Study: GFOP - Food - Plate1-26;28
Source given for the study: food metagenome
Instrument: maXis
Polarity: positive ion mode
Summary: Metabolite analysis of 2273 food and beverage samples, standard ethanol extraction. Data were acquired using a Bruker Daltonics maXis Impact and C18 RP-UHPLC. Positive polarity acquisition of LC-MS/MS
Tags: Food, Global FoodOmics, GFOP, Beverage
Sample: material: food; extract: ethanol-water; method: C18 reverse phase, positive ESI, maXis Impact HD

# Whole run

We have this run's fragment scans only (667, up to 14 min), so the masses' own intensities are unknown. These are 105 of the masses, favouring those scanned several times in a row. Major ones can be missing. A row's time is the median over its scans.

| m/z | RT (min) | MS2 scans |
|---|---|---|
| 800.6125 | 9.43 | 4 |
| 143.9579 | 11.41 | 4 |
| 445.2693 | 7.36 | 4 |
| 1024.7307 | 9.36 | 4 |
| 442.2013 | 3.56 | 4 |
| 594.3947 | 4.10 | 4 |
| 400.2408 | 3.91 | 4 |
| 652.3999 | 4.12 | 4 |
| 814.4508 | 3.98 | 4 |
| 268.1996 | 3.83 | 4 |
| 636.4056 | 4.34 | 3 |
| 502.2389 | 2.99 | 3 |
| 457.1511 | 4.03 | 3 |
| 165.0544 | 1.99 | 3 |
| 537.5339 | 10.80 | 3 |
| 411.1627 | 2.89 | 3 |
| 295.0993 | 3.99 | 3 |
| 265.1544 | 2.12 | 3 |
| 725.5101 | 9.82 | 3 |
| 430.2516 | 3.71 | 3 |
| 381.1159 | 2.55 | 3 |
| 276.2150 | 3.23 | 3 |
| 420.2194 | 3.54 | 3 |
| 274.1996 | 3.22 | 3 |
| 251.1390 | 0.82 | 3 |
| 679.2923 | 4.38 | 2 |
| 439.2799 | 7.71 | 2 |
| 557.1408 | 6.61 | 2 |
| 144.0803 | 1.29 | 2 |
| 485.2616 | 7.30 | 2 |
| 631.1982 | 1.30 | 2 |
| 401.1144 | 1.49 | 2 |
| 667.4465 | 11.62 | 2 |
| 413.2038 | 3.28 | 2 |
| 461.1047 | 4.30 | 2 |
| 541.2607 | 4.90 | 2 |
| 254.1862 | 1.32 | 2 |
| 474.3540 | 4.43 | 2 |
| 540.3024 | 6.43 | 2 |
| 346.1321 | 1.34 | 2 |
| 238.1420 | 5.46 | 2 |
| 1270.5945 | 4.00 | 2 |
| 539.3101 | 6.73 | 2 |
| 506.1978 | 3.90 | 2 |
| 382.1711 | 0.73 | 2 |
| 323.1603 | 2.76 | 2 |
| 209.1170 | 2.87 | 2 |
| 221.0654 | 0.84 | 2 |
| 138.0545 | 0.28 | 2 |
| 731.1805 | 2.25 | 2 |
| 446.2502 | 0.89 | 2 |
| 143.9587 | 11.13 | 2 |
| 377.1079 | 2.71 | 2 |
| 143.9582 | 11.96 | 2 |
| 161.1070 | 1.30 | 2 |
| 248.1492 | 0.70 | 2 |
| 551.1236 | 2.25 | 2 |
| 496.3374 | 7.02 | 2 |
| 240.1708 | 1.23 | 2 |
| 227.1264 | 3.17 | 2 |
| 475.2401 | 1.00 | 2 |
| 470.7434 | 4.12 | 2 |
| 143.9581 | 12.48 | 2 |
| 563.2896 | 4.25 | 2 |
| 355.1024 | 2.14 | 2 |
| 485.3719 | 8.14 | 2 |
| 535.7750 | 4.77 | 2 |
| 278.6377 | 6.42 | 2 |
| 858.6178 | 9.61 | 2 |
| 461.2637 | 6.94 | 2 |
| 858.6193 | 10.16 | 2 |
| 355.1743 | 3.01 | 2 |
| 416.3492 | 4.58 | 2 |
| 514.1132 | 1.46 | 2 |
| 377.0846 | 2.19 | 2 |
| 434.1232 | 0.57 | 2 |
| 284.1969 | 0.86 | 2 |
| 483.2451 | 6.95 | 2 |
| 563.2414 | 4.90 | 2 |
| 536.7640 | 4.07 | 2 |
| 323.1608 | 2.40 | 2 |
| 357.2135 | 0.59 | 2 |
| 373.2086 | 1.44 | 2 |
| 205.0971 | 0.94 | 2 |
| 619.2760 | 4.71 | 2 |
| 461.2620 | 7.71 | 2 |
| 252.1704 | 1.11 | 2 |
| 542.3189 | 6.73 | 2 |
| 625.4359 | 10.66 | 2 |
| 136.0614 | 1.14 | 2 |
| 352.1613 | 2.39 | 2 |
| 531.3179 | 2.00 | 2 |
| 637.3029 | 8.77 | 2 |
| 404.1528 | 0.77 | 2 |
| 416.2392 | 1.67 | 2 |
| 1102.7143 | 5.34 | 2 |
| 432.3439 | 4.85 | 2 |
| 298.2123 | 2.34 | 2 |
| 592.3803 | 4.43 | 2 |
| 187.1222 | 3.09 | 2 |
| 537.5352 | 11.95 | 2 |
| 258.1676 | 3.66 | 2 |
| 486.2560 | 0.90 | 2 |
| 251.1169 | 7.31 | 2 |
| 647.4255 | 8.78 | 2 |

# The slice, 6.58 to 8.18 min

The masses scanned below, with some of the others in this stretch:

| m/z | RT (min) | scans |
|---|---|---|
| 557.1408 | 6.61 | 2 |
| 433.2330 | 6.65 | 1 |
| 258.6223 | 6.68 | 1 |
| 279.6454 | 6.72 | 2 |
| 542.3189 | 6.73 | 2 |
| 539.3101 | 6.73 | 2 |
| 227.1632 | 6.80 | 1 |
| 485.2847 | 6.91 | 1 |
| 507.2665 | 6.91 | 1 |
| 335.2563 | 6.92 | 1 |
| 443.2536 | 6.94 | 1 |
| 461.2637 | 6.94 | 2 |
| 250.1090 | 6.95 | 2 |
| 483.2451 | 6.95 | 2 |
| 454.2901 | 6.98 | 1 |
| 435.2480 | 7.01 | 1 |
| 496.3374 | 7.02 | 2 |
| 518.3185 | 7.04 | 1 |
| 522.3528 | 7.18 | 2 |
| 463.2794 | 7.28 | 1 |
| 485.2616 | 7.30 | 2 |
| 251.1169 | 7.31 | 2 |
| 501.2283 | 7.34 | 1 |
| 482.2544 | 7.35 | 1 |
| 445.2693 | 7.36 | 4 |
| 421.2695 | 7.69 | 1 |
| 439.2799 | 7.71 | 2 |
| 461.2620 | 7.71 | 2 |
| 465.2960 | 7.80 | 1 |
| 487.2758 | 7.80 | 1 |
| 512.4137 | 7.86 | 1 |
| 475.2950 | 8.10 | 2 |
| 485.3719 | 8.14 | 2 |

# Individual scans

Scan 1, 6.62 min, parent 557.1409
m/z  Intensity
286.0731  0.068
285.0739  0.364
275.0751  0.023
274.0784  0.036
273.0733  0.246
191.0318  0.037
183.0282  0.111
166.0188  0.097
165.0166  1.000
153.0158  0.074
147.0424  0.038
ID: The ion is C31H25O10+. Estimated probability 0.95.
Assigned peaks: 153.0158: C7H5O4+; 165.0166: C8H5O4+; 183.0282: C8H7O5+; 273.0733: C15H13O5+; 285.0739: C16H13O5+

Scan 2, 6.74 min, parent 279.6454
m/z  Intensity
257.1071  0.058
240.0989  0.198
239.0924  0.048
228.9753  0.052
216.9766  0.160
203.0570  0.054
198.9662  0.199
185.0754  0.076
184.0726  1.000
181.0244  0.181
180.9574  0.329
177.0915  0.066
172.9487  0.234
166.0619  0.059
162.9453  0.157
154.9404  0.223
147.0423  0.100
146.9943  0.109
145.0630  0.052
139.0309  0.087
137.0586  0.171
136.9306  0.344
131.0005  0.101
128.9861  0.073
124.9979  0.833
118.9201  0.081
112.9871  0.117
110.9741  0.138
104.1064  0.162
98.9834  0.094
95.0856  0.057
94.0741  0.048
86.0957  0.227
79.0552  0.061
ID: By mass alone: 79.0552 C6H7+.

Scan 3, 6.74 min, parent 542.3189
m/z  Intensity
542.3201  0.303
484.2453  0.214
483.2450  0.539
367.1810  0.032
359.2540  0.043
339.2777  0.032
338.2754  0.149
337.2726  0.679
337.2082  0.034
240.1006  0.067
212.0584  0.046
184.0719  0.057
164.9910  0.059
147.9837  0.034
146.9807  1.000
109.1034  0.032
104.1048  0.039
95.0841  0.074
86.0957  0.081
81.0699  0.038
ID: Ion C26H50NNaO7P+, likely [M+Na]+ of C26H50NO7P; structure open. Estimated probability 1.00.
Assigned peaks: 86.0957: C5H12N+; 146.9807: C2H5NaO4P+; 164.9910: C2H7NaO5P+; 483.2450: C23H41NaO7P+ (loss of C3H9N); 484.2453: C22H40NNaO7P+ (loss of C4H10); 542.3201: C26H50NNaO7P+ precursor

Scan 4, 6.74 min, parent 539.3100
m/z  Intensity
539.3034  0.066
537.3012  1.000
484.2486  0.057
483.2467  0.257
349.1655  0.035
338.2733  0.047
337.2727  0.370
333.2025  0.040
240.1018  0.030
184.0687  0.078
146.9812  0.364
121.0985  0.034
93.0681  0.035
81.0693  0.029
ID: Best ion formula, uncertain: C24H48N2O9P+. Another ion of the same compound would help confirm this.

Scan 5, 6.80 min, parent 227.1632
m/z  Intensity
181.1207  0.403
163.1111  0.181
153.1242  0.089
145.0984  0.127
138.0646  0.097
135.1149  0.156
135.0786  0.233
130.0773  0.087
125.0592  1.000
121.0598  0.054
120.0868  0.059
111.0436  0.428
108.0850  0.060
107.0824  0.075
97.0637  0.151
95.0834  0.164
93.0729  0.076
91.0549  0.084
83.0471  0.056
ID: Ion C13H23O3+, likely [M+H]+ of C13H22O3; structure open. Estimated probability 0.94.
Assigned peaks: 83.0471: C5H7O+ (loss of C8H16O2); 91.0549: C7H7+; 95.0834: C7H11+ (loss of C6H12O3); 97.0637: C6H9O+ (loss of C7H14O2); 111.0436: C6H7O2+ (loss of C7H16O); 125.0592: C7H9O2+ (loss of C6H14O); 135.1149: C10H15+ (loss of C3H8O3); 163.1111: C11H15O+; 181.1207: C11H17O2+ (loss of C2H6O)

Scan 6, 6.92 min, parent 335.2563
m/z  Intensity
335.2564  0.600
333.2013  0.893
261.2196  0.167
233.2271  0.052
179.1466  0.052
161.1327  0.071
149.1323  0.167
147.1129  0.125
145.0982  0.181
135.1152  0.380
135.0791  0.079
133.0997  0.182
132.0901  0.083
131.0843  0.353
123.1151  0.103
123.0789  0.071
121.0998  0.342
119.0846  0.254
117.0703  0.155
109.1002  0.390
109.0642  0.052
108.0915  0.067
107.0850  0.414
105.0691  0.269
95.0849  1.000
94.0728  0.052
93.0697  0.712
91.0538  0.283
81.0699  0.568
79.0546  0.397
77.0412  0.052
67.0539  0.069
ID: A weak lead: MG 18:3, C21H36O4, [M+H-H2O]+. Estimated probability 0.66.
Assigned peaks: 67.0539: C5H7+; 79.0546: C6H7+; 81.0699: C6H9+; 91.0538: C7H7+; 93.0697: C7H9+; 95.0849: C7H11+; 105.0691: C8H9+; 107.0850: C8H11+; 109.0642: C7H9O+; 109.1002: C8H13+; 117.0703: C9H9+; 119.0846: C9H11+; 121.0998: C9H13+; 123.0789: C8H11O+; 123.1151: C9H15+; 131.0843: C10H11+; 133.0997: C10H13+; 135.0791: C9H11O+; 135.1152: C10H15+; 149.1323: C11H17+ (loss of C10H18O3); 161.1327: C12H17+ (loss of C9H18O3); 233.2271: C17H29+ (loss of C4H6O3); 261.2196: C18H29O+ (loss of C3H6O2); 335.2564: C21H35O3+ precursor

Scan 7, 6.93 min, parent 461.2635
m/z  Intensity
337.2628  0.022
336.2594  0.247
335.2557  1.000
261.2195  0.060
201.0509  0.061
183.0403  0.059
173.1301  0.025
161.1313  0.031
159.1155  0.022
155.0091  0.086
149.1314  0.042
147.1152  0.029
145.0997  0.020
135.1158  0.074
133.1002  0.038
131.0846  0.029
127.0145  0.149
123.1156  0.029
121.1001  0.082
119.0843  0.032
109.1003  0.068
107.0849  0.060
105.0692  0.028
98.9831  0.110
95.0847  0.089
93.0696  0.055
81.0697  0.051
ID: Ion C23H42O7P+, likely [M+H]+ of C23H41O7P; structure open. Estimated probability 1.00. Likely class: Glycerophospholipids.
Assigned peaks: 81.0697: C6H9+; 93.0696: C7H9+; 95.0847: C7H11+; 98.9831: H4O4P+; 107.0849: C8H11+; 109.1003: C8H13+; 121.1001: C9H13+; 127.0145: C2H8O4P+; 135.1158: C10H15+; 149.1314: C11H17+; 155.0091: C3H8O5P+; 183.0403: C5H12O5P+; 201.0509: C5H14O6P+; 261.2195: C18H29O+; 335.2557: C21H35O3+ (loss of C2H7O4P)
Possible structures for C23H41O7P [M+H]+ (probability): CCC=CCC=CCC=CCCCCCCCC(=O)OCC(O)COP(=O)(O)OCC 0.44; CCC=CCC=CCC=CCCCCCCCC(=O)OC(CO)COP(=O)(O)OCC (in silico) 0.04; other 0.52

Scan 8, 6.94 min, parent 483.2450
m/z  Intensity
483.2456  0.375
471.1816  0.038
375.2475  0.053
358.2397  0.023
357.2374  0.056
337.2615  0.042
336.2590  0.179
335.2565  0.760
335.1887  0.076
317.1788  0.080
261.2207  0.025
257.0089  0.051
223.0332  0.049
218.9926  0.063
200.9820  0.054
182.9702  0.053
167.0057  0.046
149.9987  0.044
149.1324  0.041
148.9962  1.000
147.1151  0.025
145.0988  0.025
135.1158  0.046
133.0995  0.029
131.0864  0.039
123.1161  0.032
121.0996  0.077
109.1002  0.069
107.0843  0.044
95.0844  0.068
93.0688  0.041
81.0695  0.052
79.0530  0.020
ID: Elutes with scan 7, and the two masses fit one molecule, C23H41O7P, as [M+H]+ there and [M+Na]+ here. So this ion is probably C23H41NaO7P+.
Assigned peaks: 81.0695: C6H9+; 109.1002: C8H13+; 135.1158: C10H15+; 148.9962: C2H7NaO4P+; 149.1324: C11H17+; 182.9702: C3H4O7P+; 483.2456: C23H41NaO7P+ precursor
Possible structures for C23H41O7P [M+Na]+ (probability): CCC=CCC=CCC=CCCCCCCCC(=O)OCC(O)COP(=O)(O)OCC 0.43; CCC=CCC=CCC=CCCCCCCCC(=O)OC(CO)COP(=O)(O)OCC (in silico) 0.03; other 0.54

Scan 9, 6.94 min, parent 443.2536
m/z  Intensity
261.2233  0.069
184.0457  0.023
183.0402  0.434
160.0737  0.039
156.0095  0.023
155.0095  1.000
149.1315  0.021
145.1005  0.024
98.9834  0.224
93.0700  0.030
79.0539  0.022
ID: Appears at about the same time as scan 7, and the two masses fit one molecule, C23H41O7P, as [M+H]+ there and [M+H-H2O]+ here. The ion is then C23H40O6P+.
Assigned peaks: 98.9834: H4O4P+; 155.0095: C3H8O5P+; 183.0402: C5H12O5P+

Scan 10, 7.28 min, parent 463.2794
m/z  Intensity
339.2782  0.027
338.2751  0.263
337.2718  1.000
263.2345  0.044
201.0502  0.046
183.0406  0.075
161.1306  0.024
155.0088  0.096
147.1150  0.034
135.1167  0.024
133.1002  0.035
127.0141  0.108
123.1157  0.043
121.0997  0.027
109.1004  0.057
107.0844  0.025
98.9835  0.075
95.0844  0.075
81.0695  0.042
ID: [M+H]+ of C23H43O7P; a weak lead is CCCCCC=CCC=CCCCCCCCC(=O)OCC(O)COP(=O)(O)OCC or something close to it. Estimated probability 0.53.
Assigned peaks: 81.0695: C6H9+; 95.0844: C7H11+; 98.9835: H4O4P+; 109.1004: C8H13+; 123.1157: C9H15+; 127.0141: C2H8O4P+; 155.0088: C3H8O5P+; 183.0406: C5H12O5P+; 201.0502: C5H14O6P+; 263.2345: C18H31O+; 337.2718: C21H37O3+ (loss of C2H7O4P)
Possible structures for C23H43O7P [M+H]+ (probability): CCCCCC=CCC=CCCCCCCCC(=O)OCC(O)COP(=O)(O)OCC 0.41; CCCCCC=CCC=CCCCCCCCC(=O)OC(CO)COP(=O)(O)OCC (in silico) 0.05; other 0.54

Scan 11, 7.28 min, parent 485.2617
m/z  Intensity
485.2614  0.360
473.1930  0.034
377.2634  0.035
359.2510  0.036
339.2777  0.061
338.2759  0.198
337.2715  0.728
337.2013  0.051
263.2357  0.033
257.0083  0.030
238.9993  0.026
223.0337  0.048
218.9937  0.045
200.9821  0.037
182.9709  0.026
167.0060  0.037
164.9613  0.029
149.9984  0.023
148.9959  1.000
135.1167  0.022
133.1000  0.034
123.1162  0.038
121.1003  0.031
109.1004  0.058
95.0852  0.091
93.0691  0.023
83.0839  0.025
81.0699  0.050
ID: Comes out with scan 10, and the two masses fit one molecule, C23H43O7P, as [M+H]+ there and [M+Na]+ here. [M+Na]+ of C23H43O7P; a weak lead is CCCCCC=CCC=CCCCCCCCC(=O)OCC(O)COP(=O)(O)OCC or something close to it. Estimated probability 0.52.
Assigned peaks: 81.0699: C6H9+; 95.0852: C7H11+; 109.1004: C8H13+; 148.9959: C2H7NaO4P+; 485.2614: C23H43NaO7P+ precursor
Possible structures for C23H43O7P [M+Na]+ (probability): CCCCCC=CCC=CCCCCCCCC(=O)OCC(O)COP(=O)(O)OCC 0.35; CCCCCC=CCC=CCCCCCCCC(=O)OCC(O)COP(=O)(OC)OC (in silico) 0.07; other 0.58

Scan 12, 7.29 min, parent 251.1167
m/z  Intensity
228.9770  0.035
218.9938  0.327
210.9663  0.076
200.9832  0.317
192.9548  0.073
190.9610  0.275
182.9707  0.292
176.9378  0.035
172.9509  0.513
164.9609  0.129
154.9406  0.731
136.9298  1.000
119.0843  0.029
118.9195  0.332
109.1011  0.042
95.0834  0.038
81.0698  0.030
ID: Likely inorganic or metal-containing ion. Estimated probability 0.80.

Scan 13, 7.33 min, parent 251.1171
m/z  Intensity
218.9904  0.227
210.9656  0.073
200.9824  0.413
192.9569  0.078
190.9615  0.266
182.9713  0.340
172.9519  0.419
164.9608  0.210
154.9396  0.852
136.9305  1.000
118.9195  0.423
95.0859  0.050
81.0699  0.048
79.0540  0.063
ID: Likely inorganic or metal-containing ion. This scan alone may not settle the call. Estimated probability 0.78.

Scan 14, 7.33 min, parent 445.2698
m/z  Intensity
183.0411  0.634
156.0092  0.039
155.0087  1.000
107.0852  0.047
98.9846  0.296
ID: Comes out with scan 10, and together they fit one molecule, C23H43O7P, as [M+H]+ there and [M+H-H2O]+ here. That would make the ion C23H42O6P+.
Assigned peaks: 98.9846: H4O4P+; 107.0852: C8H11+; 155.0087: C3H8O5P+

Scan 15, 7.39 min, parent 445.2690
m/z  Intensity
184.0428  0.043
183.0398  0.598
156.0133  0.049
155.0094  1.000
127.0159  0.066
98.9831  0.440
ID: Appears at about the same time as scan 10, and together they fit one molecule, C23H43O7P, as [M+H]+ there and [M+H-H2O]+ here. So this ion is probably C23H42O6P+.
Assigned peaks: 98.9831: H4O4P+; 155.0094: C3H8O5P+; 183.0398: C5H12O5P+

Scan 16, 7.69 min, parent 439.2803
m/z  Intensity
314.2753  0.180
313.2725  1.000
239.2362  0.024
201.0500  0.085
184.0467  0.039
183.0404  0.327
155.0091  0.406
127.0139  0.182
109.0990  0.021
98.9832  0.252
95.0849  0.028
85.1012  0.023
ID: [M+H]+ of C21H43O7P; a weak lead is CCCCCCCCCCCCCCCC(=O)OCC(O)COP(=O)(O)OCC or something close to it. Estimated probability 0.69. Likely class: Glycerophospholipids.
Assigned peaks: 98.9832: H4O4P+; 127.0139: C2H8O4P+; 155.0091: C3H8O5P+; 183.0404: C5H12O5P+; 201.0500: C5H14O6P+; 313.2725: C19H37O3+ (loss of C2H7O4P)

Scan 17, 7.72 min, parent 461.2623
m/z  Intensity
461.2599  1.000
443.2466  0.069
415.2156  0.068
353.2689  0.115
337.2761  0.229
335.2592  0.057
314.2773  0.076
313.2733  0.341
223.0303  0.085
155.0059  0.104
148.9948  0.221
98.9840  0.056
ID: Appears at about the same time as scan 16, and the two masses fit one molecule, C21H43O7P, as [M+H]+ there and [M+Na]+ here. [M+Na]+ of C21H43O7P; a weak lead is CCCCCCCCCCCCCCCC(=O)OCC(O)COP(=O)(O)OCC or something close to it.

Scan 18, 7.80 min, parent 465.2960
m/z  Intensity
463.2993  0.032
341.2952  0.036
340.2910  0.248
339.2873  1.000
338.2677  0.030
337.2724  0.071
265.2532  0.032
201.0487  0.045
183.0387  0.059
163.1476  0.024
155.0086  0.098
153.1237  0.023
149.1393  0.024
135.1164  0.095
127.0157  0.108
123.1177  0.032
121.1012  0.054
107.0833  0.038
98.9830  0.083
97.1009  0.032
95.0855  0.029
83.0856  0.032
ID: Ion C23H46O7P+, likely [M+H]+ of C23H45O7P; structure open. Estimated probability 0.98. Likely class: Glycerophospholipids.
Assigned peaks: 98.9830: H4O4P+; 121.1012: C9H13+; 135.1164: C10H15+; 155.0086: C3H8O5P+; 183.0387: C5H12O5P+; 337.2724: C21H37O3+; 339.2873: C21H39O3+ (loss of C2H7O4P)
Possible structures for C23H45O7P [M+H]+ (probability): CCCCCCCCC=CCCCCCCCC(=O)OCC(O)COP(=O)(O)OCC 0.48; CCCCCCCCC=CCCCCCCCC(=O)OCC(O)COP(=O)(OC)OC 0.19; other 0.33

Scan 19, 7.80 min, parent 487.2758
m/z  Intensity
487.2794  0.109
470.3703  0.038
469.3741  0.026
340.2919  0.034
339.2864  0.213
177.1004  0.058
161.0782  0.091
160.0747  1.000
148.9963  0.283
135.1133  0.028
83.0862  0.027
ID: Comes out with scan 18, and together they fit one molecule, C23H45O7P, as [M+H]+ there and [M+Na]+ here. So this ion is probably C23H45NaO7P+.

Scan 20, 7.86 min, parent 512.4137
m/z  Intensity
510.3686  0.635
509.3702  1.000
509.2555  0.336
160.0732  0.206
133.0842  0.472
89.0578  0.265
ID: Best ion formula, uncertain: C26H58NO8+. Much of the strong signal is not assigned to this ion.

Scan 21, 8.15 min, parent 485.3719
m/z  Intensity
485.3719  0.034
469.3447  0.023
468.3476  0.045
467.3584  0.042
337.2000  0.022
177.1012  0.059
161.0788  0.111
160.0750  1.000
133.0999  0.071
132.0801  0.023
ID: Ion C30H49N2O3+, likely [M+H]+ of C30H48N2O3; structure open. Estimated probability 0.92. Likely class: Indoles and derivatives.
Assigned peaks: 133.0999: C10H13+; 160.0750: C10H10NO+; 177.1012: C10H13N2O+; 467.3584: C30H47N2O2+ (loss of H2O); 468.3476: C30H46NO3+ (loss of NH3); 485.3719: C30H49N2O3+ precursor

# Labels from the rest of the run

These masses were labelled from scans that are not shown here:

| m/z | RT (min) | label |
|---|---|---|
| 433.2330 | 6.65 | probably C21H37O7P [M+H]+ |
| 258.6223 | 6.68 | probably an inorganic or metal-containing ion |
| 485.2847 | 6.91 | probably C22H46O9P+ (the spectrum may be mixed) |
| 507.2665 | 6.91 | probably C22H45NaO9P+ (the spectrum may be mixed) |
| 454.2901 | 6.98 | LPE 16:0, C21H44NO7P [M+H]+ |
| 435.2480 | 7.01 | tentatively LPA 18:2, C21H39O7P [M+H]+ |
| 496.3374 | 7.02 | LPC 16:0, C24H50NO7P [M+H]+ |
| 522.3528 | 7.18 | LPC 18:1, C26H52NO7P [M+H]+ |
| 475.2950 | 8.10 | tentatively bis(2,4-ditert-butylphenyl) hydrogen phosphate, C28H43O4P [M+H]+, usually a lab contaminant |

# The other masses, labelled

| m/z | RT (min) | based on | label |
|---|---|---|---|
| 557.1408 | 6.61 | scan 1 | C31H25O10+ |
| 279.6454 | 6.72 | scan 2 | unlabelled |
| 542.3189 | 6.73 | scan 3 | probably C26H50NO7P [M+Na]+ |
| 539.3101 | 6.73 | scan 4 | tentatively C24H48N2O9P+ |
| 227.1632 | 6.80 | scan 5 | probably C13H22O3 [M+H]+ |
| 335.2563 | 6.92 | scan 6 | tentatively MG 18:3, C21H36O4 [M+H-H2O]+ |
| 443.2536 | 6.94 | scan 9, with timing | probably [M+H-H2O]+ of the molecule that gives 461.2637 (C23H41O7P) |
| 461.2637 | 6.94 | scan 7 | probably C23H41O7P [M+H]+ |
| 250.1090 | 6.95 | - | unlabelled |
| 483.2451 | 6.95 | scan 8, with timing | probably [M+Na]+ of the molecule that gives 461.2637 (C23H41O7P) |
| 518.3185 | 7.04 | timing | probably [M+Na]+ of the molecule that gives 496.3374 (LPC 16:0) |
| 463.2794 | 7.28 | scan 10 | tentatively CCCCCC=CCC=CCCCCCCCC(=O)OCC(O)COP(=O)(O)OCC or an isomer, C23H43O7P [M+H]+ |
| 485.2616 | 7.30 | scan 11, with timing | probably [M+Na]+ of the molecule that gives 463.2794 (tentatively CCCCCC=CCC=CCCCCCCCC(=O)OCC(O)COP(=O)(O)OCC or an isomer) |
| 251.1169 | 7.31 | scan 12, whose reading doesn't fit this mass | unlabelled |
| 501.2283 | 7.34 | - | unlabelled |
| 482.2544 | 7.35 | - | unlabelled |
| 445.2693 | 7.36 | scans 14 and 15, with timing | probably [M+H-H2O]+ of the molecule that gives 463.2794 (tentatively CCCCCC=CCC=CCCCCCCCC(=O)OCC(O)COP(=O)(O)OCC or an isomer) |
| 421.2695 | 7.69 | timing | probably [M+H-H2O]+ of the molecule that gives 439.2799 (tentatively CCCCCCCCCCCCCCCC(=O)OCC(O)COP(=O)(O)OCC or an isomer) |
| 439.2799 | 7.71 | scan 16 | tentatively CCCCCCCCCCCCCCCC(=O)OCC(O)COP(=O)(O)OCC or an isomer, C21H43O7P [M+H]+ |
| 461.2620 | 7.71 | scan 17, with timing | probably [M+Na]+ of the molecule that gives 439.2799 (tentatively CCCCCCCCCCCCCCCC(=O)OCC(O)COP(=O)(O)OCC or an isomer) |
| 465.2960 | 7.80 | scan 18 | probably C23H45O7P [M+H]+ |
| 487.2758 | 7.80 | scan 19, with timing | probably [M+Na]+ of the molecule that gives 465.2960 (C23H45O7P) |
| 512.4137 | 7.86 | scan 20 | tentatively C26H58NO8+ (the spectrum may be mixed) |
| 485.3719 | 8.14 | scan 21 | probably C30H48N2O3 [M+H]+ |

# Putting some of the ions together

- At 6.94 min, 3 masses probably come from one molecule, C23H41O7P: 461.2637 [M+H]+, 483.2451 [M+Na]+ and 443.2536 [M+H-H2O]+.
- At 7.02 min, 2 masses probably come from one molecule, LPC 16:0 (C24H50NO7P): 496.3374 [M+H]+ and 518.3185 [M+Na]+.
- At 7.28 min, 3 masses probably come from one molecule, tentatively CCCCCC=CCC=CCCCCCCCC(=O)OCC(O)COP(=O)(O)OCC or an isomer (C23H43O7P): 463.2794 [M+H]+, 485.2616 [M+Na]+ and 445.2693 [M+H-H2O]+.
- At 7.71 min, 3 masses probably come from one molecule, tentatively CCCCCCCCCCCCCCCC(=O)OCC(O)COP(=O)(O)OCC or an isomer (C21H43O7P): 439.2799 [M+H]+, 461.2620 [M+Na]+ and 421.2695 [M+H-H2O]+.
- At 7.80 min, 2 masses probably come from one molecule, C23H45O7P: 465.2960 [M+H]+ and 487.2758 [M+Na]+.